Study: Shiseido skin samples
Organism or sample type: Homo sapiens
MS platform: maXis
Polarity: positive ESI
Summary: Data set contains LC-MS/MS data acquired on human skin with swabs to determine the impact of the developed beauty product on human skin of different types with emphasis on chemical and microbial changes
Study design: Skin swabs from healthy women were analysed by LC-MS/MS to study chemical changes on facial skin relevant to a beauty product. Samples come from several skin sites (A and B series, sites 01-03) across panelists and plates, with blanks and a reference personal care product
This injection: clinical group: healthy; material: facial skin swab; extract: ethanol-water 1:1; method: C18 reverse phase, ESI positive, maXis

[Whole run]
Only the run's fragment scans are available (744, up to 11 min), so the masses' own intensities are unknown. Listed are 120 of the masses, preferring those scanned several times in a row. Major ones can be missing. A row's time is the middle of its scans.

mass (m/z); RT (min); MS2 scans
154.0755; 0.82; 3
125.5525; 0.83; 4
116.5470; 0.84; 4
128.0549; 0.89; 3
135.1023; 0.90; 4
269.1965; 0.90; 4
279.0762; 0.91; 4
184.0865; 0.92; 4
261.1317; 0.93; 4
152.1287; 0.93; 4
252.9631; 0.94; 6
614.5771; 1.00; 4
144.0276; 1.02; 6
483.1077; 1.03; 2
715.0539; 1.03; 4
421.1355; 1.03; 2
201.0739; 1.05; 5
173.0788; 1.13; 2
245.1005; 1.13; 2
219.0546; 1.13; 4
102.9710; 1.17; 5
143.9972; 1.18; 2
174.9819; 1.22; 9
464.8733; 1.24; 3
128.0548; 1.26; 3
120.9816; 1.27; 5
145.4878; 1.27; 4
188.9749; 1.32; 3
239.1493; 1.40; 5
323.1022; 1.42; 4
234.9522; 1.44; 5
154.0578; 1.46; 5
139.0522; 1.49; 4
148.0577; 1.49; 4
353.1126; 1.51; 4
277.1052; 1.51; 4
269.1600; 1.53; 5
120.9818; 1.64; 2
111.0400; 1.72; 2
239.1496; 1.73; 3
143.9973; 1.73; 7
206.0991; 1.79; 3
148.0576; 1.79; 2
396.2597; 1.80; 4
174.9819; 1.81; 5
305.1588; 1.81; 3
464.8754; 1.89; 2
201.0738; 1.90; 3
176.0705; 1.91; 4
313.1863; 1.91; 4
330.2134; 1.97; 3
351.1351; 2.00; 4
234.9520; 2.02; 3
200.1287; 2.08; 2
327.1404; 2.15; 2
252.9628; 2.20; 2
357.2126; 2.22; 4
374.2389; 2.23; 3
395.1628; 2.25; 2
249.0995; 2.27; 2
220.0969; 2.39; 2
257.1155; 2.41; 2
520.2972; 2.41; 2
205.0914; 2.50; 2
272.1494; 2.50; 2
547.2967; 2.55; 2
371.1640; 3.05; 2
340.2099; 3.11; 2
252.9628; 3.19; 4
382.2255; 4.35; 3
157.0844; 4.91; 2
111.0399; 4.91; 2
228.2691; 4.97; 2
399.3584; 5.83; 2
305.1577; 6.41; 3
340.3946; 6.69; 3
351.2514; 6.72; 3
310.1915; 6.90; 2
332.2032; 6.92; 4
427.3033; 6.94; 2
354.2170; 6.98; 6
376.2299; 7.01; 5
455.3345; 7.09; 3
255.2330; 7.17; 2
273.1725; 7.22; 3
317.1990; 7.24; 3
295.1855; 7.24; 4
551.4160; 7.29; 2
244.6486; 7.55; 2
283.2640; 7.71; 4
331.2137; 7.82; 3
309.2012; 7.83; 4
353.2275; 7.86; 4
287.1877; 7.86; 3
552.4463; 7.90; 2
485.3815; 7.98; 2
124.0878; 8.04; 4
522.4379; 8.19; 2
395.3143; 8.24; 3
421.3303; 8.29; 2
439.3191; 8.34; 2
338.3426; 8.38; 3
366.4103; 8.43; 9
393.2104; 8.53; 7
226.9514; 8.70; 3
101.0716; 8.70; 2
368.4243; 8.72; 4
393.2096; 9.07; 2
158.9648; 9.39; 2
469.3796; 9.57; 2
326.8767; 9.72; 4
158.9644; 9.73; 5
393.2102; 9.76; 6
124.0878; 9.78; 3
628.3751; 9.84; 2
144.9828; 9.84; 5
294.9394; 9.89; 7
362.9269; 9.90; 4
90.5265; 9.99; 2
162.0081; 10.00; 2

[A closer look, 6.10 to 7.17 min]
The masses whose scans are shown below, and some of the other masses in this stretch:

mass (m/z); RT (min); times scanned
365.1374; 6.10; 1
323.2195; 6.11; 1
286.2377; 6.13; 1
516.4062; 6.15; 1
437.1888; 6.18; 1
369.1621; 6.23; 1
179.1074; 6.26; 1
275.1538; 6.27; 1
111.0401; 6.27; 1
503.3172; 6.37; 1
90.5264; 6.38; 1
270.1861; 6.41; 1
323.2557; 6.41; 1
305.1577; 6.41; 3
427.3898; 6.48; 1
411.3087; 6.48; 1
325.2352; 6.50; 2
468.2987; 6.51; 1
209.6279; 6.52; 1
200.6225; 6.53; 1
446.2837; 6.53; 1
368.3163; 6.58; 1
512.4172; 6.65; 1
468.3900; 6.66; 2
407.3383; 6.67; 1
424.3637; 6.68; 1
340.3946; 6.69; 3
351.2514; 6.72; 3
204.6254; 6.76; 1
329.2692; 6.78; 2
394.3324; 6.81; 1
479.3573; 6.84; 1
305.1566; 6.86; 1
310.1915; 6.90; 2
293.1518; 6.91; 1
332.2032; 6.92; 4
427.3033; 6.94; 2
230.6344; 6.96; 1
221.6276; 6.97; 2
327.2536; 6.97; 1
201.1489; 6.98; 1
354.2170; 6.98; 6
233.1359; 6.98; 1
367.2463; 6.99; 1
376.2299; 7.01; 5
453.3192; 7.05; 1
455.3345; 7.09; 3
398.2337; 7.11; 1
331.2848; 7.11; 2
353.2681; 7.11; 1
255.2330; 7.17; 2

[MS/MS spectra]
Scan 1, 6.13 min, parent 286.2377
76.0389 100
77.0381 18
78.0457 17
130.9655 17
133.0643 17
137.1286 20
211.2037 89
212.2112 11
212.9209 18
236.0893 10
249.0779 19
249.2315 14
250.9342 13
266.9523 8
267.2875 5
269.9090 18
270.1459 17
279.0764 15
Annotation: Tentatively the lipid FA 14:0 amide of glycine (C16H31NO3, [M+H]+).
Annotated peaks: m/z 76.0389 C2H6NO2+; m/z 77.0381 C6H5+; m/z 133.0643 C9H9O+; m/z 211.2037 C14H27O+ loss of C2H5NO2

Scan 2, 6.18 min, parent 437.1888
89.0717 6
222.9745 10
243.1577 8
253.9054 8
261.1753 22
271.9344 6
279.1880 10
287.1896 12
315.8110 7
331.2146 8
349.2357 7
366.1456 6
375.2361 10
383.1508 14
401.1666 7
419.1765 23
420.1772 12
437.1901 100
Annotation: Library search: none. No confident formula. Mass differences fit H2O to 419.1765, 2 H2O to 401.1666. Small ions: 89.0717 C3H9N2O+.

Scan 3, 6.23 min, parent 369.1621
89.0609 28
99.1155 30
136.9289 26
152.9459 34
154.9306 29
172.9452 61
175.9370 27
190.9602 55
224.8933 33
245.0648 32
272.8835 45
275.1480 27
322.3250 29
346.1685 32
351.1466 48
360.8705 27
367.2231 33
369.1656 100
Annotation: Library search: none. No confident formula. Small ions: 99.1155 C7H15+, 89.0609 C4H9O2+.

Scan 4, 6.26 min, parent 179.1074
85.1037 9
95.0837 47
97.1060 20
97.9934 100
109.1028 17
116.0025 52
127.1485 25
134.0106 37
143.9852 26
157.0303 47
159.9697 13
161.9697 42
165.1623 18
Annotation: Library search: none. No confident formula. Small ions: 109.1028 C8H13+.

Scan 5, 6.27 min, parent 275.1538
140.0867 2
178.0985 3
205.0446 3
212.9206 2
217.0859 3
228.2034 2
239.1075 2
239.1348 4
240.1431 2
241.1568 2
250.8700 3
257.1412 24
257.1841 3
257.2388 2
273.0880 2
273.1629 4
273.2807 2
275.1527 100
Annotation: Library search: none. No confident formula. Mass differences fit H2O to 257.1412, 2 H2O to 239.1348.

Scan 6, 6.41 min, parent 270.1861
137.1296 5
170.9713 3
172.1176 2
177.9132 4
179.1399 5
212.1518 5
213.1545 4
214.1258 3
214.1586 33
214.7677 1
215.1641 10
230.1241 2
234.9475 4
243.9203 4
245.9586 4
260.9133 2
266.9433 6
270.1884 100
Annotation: Ion formula C18H24NO+; adduct and structure open. A better scan would help confirm this.

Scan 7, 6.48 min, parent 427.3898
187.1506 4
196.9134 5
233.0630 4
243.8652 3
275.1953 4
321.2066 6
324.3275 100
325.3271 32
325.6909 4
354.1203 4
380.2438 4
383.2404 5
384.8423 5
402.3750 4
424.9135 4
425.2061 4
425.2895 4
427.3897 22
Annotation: [M+H]+ of C25H50N2O3; a weak lead is carboxymethyl-dimethyl-[3-(octadecanoylamino)propyl]azanium, CCCCCCCCCCCCCCCCCC(=O)NCCC[N+](C)(C)CC(=O)[O-] or something close to it. A better scan would help confirm this.
Annotated peaks: m/z 324.3275 C21H42NO+ loss of C4H9NO2; m/z 427.3897 C25H51N2O3+ (precursor)

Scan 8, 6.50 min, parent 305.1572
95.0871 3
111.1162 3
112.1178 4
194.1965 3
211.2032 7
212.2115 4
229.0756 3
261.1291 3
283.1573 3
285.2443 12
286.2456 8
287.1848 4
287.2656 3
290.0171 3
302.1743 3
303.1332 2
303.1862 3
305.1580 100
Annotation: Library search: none. No confident formula. Small ions: 111.1162 C8H15+, 95.0871 C7H11+.

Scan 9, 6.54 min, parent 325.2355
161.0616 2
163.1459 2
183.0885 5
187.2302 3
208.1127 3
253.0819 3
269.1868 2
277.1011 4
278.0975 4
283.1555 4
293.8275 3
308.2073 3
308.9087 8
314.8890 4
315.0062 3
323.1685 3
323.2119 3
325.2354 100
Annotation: Best ion formula, uncertain: C17H34NaO4+. This ion alone may not settle the call.

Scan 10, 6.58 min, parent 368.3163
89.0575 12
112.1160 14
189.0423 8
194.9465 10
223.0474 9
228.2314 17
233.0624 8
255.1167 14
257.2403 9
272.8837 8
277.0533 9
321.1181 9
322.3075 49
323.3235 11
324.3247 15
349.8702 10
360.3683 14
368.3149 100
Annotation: Best ion formula, uncertain: C22H42NO3+.

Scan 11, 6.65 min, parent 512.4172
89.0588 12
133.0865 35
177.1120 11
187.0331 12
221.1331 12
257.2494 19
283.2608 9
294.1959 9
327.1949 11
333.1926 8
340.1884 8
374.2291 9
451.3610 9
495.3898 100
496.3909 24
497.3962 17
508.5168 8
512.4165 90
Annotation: [M+NH4]+ of C26H54O8; a weak lead is Dodecylheptaglycol, CCCCCCCCCCCCOCCOCCOCCOCCOCCOCCOCCO or something close to it. Class: Organooxygen compounds. A better scan would help confirm this.
Annotated peaks: m/z 89.0588 C4H9O2+; m/z 133.0865 C6H13O3+; m/z 177.1120 C8H17O4+; m/z 257.2494 C16H33O2+; m/z 451.3610 C24H51O7+ loss of C2H7NO; m/z 495.3898 C26H55O8+ loss of NH3; m/z 512.4165 C26H58NO8+ (precursor)

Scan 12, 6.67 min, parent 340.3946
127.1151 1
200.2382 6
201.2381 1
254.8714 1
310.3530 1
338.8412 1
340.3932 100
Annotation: Best ion formula, uncertain: C23H50N+.
Annotated peaks: m/z 200.2382 C13H30N+ loss of C10H20; m/z 340.3932 C23H50N+ (precursor)

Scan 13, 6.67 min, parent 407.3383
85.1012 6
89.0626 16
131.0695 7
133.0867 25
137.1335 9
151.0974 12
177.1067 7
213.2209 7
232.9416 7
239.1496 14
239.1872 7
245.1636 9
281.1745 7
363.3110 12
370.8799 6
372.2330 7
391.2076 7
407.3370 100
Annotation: [M+H]+ of C22H46O6; a weak lead is Laureth-5, CCCCCCCCCCCCOCCOCCOCCOCCOCCO or something close to it.

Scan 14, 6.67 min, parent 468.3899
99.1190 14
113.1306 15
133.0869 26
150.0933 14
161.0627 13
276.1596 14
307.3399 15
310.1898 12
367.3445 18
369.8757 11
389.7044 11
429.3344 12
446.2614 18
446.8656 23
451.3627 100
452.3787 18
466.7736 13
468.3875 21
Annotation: Ion formula C24H54NO7+; adduct and structure open. A better scan would help confirm this.

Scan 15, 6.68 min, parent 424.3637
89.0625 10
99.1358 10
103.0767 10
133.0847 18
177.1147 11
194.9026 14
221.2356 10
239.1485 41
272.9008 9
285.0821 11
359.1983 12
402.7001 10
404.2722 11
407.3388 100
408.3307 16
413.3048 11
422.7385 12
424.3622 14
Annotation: Comes out with scan 13, and together they fit one molecule, C22H46O6, as [M+H]+ there and [M+NH4]+ here. [M+NH4]+ of C22H46O6; a weak lead is Laureth-5, CCCCCCCCCCCCOCCOCCOCCOCCOCCO or something close to it.
Annotated peaks: m/z 103.0767 C5H11O2+; m/z 239.1485 C10H23O6+ loss of C12H27N; m/z 407.3388 C22H47O6+ loss of NH3; m/z 408.3307 C21H46NO6+ loss of CH4; m/z 424.3622 C22H50NO6+ (precursor)

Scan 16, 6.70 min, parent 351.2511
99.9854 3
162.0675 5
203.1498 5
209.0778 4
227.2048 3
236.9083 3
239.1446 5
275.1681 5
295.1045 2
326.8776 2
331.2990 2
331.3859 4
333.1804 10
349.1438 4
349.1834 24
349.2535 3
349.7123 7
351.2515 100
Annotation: Ion formula C19H36NaO4+; adduct and structure open. This ion alone may not settle the call.

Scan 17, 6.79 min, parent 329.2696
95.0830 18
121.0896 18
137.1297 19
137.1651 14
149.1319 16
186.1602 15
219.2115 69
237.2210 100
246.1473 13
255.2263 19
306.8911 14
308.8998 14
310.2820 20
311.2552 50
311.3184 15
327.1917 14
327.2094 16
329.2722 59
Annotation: Likely the lipid MG 16:1 (C19H36O4, [M+H]+).
Annotated peaks: m/z 149.1319 C11H17+; m/z 219.2115 C16H27+; m/z 237.2210 C16H29O+ loss of C3H8O3; m/z 311.2552 C19H35O3+ loss of H2O; m/z 329.2722 C19H37O4+ (precursor)

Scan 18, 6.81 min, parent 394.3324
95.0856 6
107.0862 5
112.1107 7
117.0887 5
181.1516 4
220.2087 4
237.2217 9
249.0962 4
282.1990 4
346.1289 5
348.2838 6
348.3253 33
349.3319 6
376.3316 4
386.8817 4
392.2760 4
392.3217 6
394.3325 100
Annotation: Best ion formula, uncertain: C24H44NO3+.
Annotated peaks: m/z 95.0856 C7H11+; m/z 107.0862 C8H11+; m/z 112.1107 C7H14N+; m/z 220.2087 C15H26N+ loss of C9H18O3; m/z 237.2217 C16H29O+ loss of C8H15NO2; m/z 348.3253 C23H42NO+ loss of CH2O2; m/z 394.3325 C24H44NO3+ (precursor)

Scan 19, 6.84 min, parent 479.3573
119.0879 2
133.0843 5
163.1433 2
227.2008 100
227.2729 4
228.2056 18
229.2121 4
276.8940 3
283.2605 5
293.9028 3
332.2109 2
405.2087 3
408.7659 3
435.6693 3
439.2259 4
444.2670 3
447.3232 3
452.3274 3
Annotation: [M+H]+ of C25H50O8; a weak lead is CCCCCCCCCCCC(=O)OCCOCCOCCOCCOCCOCCOC or something close to it. A better scan would help confirm this.
Annotated peaks: m/z 133.0843 C6H13O3+; m/z 227.2008 C14H27O2+; m/z 283.2605 C18H35O2+ loss of C7H16O6

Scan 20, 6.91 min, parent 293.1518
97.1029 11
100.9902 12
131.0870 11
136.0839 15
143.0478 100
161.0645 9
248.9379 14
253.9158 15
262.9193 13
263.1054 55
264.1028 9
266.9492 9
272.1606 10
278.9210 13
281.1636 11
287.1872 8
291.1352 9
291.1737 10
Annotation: Best ion formula, uncertain: C18H22NaO2+. This ion alone may not settle the call.
Annotated peaks: m/z 97.1029 C7H13+ loss of C11H9NaO2; m/z 131.0870 C10H11+ loss of C8H11NaO2; m/z 263.1054 C16H16NaO2+ loss of C2H6

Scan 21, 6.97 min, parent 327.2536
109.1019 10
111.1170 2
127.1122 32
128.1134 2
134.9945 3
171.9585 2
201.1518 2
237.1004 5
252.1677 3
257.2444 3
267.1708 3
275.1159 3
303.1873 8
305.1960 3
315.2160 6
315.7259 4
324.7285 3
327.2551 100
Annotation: Best ion formula, uncertain: C19H35O4+.
Annotated peaks: m/z 109.1019 C8H13+; m/z 111.1170 C8H15+; m/z 127.1122 C8H15O+; m/z 327.2551 C19H35O4+ (precursor)

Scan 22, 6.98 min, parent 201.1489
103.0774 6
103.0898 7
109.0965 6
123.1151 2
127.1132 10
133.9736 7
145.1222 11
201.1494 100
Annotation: Best ion formula, uncertain: C11H21O3+.

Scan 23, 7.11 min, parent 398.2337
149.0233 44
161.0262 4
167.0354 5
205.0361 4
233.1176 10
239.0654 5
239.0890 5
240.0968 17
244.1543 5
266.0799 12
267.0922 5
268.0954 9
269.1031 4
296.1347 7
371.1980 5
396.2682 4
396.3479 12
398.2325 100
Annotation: Tentatively Diethylamino hydroxybenzoyl hexyl benzoate, CCCCCCOC(=O)c1ccccc1C(=O)c1ccc(N(CC)CC)cc1O (C24H31NO4, [M+H]+). Class: Benzene and substituted derivatives.
Annotated peaks: m/z 149.0233 C8H5O3+; m/z 167.0354 C8H7O4+; m/z 233.1176 C14H17O3+ loss of C10H15NO; m/z 244.1543 C12H22NO4+ loss of C12H10; m/z 268.0954 C16H14NO3+ loss of C8H18O; m/z 398.2325 C24H32NO4+ (precursor)
Candidates for C24H31NO4 [M+H]+, with the chance of each: Diethylamino hydroxybenzoyl hexyl benzoate, CCCCCCOC(=O)c1ccccc1C(=O)c1ccc(N(CC)CC)cc1O: 0.57; hexyl 2-[5-(diethylamino)-2-hydroxybenzoyl]benzoate, CCCCCCOC(=O)c1ccccc1C(=O)c1cc(N(CC)CC)ccc1O: 0.05; hexyl 2-[3-(diethylamino)-2-hydroxybenzoyl]benzoate, CCCCCCOC(=O)c1ccccc1C(=O)c1cccc(N(CC)CC)c1O: 0.04; hexyl 2-[2-(diethylamino)-4-hydroxybenzoyl]benzoate, CCCCCCOC(=O)c1ccccc1C(=O)c1ccc(O)cc1N(CC)CC: 0.03; something else: 0.31

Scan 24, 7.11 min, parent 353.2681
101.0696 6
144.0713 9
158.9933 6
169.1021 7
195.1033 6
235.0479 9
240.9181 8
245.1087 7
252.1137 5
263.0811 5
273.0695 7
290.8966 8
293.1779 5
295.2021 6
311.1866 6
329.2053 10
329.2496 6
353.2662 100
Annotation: Ion formula C19H38NaO4+; adduct and structure open. This ion alone may not settle the call.

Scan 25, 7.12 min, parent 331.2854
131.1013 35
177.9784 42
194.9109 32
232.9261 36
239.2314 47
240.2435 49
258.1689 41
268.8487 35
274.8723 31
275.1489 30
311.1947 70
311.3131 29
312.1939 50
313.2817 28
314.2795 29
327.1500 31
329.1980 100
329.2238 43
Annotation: Ion formula C19H39O4+; adduct and structure open. A better scan would help confirm this. Some main peaks are unassigned, so the spectrum may be mixed.

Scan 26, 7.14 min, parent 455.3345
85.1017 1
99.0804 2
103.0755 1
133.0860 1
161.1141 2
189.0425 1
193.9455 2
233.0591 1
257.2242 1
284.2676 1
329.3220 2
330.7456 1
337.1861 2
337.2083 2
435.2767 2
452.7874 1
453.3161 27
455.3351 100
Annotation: Ion formula C24H48NaO6+; adduct and structure open. This ion alone may not settle the call.

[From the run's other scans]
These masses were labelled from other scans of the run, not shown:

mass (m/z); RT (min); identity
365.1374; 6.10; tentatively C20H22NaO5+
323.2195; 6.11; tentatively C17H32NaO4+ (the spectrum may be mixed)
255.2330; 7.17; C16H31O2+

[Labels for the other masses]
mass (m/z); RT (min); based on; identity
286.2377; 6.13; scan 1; tentatively FA 14:0 amide of glycine, C16H31NO3 [M+H]+
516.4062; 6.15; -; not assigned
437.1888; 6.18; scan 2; not assigned
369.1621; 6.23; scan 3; not assigned
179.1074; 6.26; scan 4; not assigned
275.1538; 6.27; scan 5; not assigned
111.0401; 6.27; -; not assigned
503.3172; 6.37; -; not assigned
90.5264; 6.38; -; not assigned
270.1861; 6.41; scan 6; probably C18H24NO+
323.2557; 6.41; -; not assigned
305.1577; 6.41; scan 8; not assigned
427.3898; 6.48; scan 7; tentatively carboxymethyl-dimethyl-[3-(octadecanoylamino)propyl]azanium or an isomer, C25H50N2O3 [M+H]+, usually a lab contaminant
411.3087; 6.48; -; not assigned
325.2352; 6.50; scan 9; tentatively C17H34NaO4+
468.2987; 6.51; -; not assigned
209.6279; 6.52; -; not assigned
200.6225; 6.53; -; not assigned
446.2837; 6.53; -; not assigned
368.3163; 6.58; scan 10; tentatively C22H42NO3+
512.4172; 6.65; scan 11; tentatively Dodecylheptaglycol or an isomer, C26H54O8 [M+NH4]+, usually a lab contaminant
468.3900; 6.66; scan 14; probably C24H54NO7+
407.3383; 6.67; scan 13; tentatively Laureth-5 or an isomer, C22H46O6 [M+H]+, usually a lab contaminant
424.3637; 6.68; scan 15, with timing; probably [M+NH4]+ of the molecule that gives 407.3383 (tentatively Laureth-5 or an isomer), usually a lab contaminant
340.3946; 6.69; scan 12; tentatively C23H50N+
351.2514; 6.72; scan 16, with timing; probably [M+Na]+ of the molecule that gives 329.2692 (likely MG 16:1)
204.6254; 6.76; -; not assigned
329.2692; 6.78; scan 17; likely MG 16:1, C19H36O4 [M+H]+
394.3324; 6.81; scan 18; tentatively C24H44NO3+
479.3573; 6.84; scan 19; tentatively CCCCCCCCCCCC(=O)OCCOCCOCCOCCOCCOCCOC or an isomer, C25H50O8 [M+H]+, usually a lab contaminant
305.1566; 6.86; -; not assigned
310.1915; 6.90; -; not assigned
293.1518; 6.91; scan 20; tentatively C18H22NaO2+
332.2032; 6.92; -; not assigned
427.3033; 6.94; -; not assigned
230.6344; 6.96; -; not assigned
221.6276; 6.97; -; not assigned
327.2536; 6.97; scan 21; tentatively C19H35O4+
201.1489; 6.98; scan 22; tentatively C11H21O3+
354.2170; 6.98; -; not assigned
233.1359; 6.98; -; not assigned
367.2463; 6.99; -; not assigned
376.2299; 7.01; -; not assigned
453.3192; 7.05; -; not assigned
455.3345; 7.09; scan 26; probably C24H48NaO6+
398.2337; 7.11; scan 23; tentatively Diethylamino hydroxybenzoyl hexyl benzoate, C24H31NO4 [M+H]+
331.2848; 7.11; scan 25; probably C19H39O4+ (the spectrum may be mixed)
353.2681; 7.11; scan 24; probably C19H38NaO4+

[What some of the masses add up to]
- At 6.67 min, 2 masses probably come from one molecule, tentatively Laureth-5 or an isomer (C22H46O6), usually a lab contaminant: 407.3383 [M+H]+ and 424.3637 [M+NH4]+.
- At 6.78 min, 2 masses probably come from one molecule, likely MG 16:1 (C19H36O4): 329.2692 [M+H]+ and 351.2514 [M+Na]+.